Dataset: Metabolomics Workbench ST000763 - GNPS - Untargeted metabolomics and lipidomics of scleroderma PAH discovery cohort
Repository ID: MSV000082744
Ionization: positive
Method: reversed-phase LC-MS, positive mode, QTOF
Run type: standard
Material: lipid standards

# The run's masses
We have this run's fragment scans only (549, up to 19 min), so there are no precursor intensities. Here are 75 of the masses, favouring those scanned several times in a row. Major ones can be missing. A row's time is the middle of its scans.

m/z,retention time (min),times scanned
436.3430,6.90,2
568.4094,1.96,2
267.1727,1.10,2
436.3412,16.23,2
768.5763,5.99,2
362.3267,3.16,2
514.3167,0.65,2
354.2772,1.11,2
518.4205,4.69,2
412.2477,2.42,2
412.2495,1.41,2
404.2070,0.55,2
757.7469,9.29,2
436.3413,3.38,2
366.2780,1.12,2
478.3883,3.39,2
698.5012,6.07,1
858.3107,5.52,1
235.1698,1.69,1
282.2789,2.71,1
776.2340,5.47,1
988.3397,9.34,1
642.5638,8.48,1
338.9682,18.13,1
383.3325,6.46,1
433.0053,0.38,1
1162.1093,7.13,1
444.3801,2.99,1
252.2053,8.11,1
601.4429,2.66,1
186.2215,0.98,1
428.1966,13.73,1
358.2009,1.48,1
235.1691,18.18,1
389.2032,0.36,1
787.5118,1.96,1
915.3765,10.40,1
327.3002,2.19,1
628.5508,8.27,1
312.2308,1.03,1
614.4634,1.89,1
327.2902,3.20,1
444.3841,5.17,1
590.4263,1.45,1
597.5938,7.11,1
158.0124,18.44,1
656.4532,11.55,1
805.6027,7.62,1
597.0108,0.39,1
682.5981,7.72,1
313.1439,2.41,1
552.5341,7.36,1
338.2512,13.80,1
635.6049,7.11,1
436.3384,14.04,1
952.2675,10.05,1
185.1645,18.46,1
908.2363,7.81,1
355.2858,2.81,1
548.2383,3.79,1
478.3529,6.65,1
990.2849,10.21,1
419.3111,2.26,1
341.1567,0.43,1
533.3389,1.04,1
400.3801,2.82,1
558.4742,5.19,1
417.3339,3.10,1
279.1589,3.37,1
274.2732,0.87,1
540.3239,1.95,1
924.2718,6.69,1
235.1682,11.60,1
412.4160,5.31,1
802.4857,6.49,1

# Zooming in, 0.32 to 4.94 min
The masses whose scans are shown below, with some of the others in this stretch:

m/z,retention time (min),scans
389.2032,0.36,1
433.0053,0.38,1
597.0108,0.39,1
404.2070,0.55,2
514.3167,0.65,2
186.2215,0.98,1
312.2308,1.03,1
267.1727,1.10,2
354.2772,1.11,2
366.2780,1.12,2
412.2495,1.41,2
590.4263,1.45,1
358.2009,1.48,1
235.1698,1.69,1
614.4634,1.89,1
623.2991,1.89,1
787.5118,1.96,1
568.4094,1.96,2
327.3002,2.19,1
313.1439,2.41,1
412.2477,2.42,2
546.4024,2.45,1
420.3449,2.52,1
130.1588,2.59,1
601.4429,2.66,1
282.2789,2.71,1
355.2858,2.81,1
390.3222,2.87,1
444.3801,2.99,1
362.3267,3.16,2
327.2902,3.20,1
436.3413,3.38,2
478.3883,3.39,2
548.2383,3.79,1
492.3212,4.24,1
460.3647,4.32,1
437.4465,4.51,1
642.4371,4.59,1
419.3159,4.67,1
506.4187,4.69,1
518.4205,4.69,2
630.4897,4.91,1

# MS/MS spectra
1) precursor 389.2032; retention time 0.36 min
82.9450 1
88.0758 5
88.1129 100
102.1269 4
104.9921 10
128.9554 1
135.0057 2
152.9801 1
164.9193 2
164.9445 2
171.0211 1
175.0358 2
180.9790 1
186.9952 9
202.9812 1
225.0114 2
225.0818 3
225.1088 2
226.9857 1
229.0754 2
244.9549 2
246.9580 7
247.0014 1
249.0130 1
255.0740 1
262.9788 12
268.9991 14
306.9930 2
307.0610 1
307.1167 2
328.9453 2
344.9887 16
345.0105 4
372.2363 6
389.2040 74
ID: By mass alone: 88.1129 C5H14N+, 88.0758 C4H10NO+. No confident formula. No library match.

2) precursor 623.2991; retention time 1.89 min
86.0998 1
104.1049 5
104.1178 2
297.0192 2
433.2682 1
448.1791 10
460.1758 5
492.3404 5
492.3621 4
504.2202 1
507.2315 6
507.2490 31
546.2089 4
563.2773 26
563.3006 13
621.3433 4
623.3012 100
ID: Losses from the precursor: C2H4O2 to 563.2773. By mass alone: 104.1178 C4H14N3+. No confident formula. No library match.

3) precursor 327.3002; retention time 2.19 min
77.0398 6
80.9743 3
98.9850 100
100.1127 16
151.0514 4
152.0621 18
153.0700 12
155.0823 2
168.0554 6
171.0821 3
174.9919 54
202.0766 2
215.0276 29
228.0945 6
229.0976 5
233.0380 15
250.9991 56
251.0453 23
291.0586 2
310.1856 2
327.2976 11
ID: By mass alone: 100.1127 C6H14N+, 77.0398 C6H5+. No confident formula. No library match.

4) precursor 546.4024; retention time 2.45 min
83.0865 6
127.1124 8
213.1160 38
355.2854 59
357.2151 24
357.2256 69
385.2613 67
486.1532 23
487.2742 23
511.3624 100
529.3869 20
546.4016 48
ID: Ion formula C29H56NO8+; adduct and structure open. Confidence 0.97. Class: Glycerolipids.
Annotated peaks: 83.0865 = C6H11+; 127.1124 = C8H15O+; 213.1160 = C14H15NO+•; 355.2854 = C21H39O4+; 357.2151 = C18H31NO6+•; 357.2256 = C19H33O6+; 385.2613 = C21H37O6+; 511.3624 = C29H51O7+ (loss of H2O + NH3); 546.4016 = C29H56NO8+ (precursor)

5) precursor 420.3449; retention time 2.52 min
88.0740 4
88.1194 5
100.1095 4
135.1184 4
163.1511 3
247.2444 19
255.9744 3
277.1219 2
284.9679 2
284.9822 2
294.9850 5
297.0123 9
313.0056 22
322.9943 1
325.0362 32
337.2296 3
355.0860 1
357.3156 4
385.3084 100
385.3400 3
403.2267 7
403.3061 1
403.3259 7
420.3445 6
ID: Ion formula probably C26H46NO3+. A better scan would help confirm this. Confidence 0.90.
Annotated peaks: 357.3156 = C25H41O+ (loss of CH5NO2); 385.3084 = C26H41O2+ (loss of H2O + NH3); 420.3445 = C26H46NO3+ (precursor)

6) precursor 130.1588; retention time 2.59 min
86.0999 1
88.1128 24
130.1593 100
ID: Ion formula C8H20N+; adduct and structure open. Confidence 1.00. Class: Organonitrogen compounds.
Annotated peaks: 88.1128 = C5H14N+ (loss of C3H6); 130.1593 = C8H20N+ (precursor)

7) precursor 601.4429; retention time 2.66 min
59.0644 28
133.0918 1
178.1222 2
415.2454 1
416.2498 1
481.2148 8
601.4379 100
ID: Ion formula probably C32H61N2O8+. This ion alone may not settle the call.

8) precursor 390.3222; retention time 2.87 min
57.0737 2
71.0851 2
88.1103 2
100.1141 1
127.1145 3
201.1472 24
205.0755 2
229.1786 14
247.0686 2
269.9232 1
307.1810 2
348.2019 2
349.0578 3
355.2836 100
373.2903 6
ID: Tentative formulas, best first: C21H44NO5+, score 0.54. Under C21H44NO5+: assigned ions: 355.2836 C21H39O4+, 229.1786 C13H25O3+. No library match.

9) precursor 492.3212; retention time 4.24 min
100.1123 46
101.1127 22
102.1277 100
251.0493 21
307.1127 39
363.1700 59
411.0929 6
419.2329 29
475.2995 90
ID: Tentative formulas, best first: C28H47NO4P+, score 0.66; C30H42N3O3+, score 0.12. If right, neutral C28H46NO4P, [M+H]+. Under C28H47NO4P+: assigned product ions: 475.2995 C28H44O4P+, 419.2329 C24H36O4P+, 363.1700 C20H28O4P+, 102.1277 C6H16N+, 100.1123 C6H14N+. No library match.

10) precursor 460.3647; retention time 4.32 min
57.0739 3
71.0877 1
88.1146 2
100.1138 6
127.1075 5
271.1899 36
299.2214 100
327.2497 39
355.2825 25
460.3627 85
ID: Likely formula C25H46O6 ([M+NH4]+, ion C25H50NO6+). Confidence 0.99. Class: Glycerolipids.
Annotated peaks: 271.1899 = C15H27O4+; 299.2214 = C17H31O4+; 355.2825 = C21H39O4+; 460.3627 = C25H50NO6+ (precursor)

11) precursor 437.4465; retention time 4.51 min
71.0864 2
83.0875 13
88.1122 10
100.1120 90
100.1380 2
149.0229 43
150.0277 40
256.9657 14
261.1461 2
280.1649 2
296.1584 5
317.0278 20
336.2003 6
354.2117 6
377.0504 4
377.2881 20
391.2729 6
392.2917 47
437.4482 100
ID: Ion formula probably C28H57N2O+. A better scan would help confirm this.

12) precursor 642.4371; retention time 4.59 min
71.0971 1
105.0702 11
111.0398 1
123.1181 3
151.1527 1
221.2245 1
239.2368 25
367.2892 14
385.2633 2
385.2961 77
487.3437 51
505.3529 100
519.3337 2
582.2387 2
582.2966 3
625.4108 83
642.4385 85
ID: Losses from the precursor: NH3 to 625.4108. Tentative formulas, best first: C38H60NO7+, score 0.61. If right, neutral C38H56O7, [M+NH4]+. Under C38H60NO7+: assigned ions: 625.4108 C38H57O7+, 505.3529 C30H49O6+, 487.3437 C30H47O5+, 385.2961 C22H41O5+, 239.2368 C16H31O+, 105.0702 C8H9+. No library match.

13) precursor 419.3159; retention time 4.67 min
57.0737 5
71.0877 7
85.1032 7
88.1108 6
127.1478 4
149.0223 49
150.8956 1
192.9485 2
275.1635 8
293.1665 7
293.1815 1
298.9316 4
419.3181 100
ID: Likely formula C26H42O4 ([M+H]+, ion C26H43O4+). Confidence 0.83. Class: Benzene and substituted derivatives. A better scan would help confirm this.
Annotated peaks: 127.1478 = C9H19+; 149.0223 = C8H5O3+; 275.1635 = C17H23O3+; 419.3181 = C26H43O4+ (precursor)
Structure candidates for C26H42O4 [M+H]+, most likely first: Diisononyl phthalate, CC(C)CCCCCCOC(=O)c1ccccc1C(=O)OCCCCCCC(C)C, p=0.23; Bis(3,5,5-trimethylhexyl) phthalate, CC(CCOC(=O)c1ccccc1C(=O)OCCC(C)CC(C)(C)C)CC(C)(C)C, p=0.09; bis(4,5,5-trimethylhexyl) benzene-1,2-dicarboxylate, CC(CCCOC(=O)c1ccccc1C(=O)OCCCC(C)C(C)(C)C)C(C)(C)C, p=0.04; something else, p=0.64

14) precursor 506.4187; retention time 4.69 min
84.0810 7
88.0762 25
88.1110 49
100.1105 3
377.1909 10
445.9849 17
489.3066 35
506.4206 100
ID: By mass alone: 88.1110 C5H14N+, 88.0762 C4H10NO+, 84.0810 C5H10N+. No confident formula. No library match.

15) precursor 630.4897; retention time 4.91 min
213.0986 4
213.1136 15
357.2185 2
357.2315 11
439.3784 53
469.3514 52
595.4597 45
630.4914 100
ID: Ion formula probably C35H68NO8+.
Annotated peaks: 213.0986 = C7H17O7+; 213.1136 = C11H17O4+; 439.3784 = C27H51O4+; 469.3514 = C27H49O6+; 595.4597 = C35H63O7+ (loss of H2O + NH3); 630.4914 = C35H68NO8+ (precursor)

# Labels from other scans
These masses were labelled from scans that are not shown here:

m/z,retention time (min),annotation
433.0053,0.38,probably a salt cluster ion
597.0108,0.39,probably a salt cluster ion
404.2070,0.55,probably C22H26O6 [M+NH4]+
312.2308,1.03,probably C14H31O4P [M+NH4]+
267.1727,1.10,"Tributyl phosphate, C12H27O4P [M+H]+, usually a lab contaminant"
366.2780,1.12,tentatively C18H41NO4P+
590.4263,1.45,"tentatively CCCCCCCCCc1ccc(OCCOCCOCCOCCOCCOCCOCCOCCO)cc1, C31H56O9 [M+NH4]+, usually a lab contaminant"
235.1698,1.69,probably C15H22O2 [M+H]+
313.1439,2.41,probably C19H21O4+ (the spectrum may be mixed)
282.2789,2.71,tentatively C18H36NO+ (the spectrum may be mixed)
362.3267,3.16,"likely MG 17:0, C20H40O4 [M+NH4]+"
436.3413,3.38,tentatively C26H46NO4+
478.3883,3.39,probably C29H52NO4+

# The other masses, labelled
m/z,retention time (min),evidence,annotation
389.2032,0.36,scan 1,unassigned
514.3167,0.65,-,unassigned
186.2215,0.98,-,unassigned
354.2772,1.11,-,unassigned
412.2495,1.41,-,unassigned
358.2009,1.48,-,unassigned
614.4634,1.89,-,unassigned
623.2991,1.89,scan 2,unassigned
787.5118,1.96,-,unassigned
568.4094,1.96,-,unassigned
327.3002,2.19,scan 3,unassigned
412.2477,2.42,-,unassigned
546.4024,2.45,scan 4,C29H56NO8+
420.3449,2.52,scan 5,tentatively C26H46NO3+
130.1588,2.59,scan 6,C8H20N+
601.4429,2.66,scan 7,tentatively C32H61N2O8+
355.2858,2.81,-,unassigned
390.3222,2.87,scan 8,unassigned
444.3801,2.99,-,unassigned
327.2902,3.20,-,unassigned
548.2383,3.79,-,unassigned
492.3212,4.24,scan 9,unassigned
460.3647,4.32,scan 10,probably C25H46O6 [M+NH4]+
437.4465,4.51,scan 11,tentatively C28H57N2O+
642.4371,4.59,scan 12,unassigned
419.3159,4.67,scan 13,probably C26H42O4 [M+H]+
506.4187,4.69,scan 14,unassigned
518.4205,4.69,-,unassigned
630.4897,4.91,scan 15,tentatively C35H68NO8+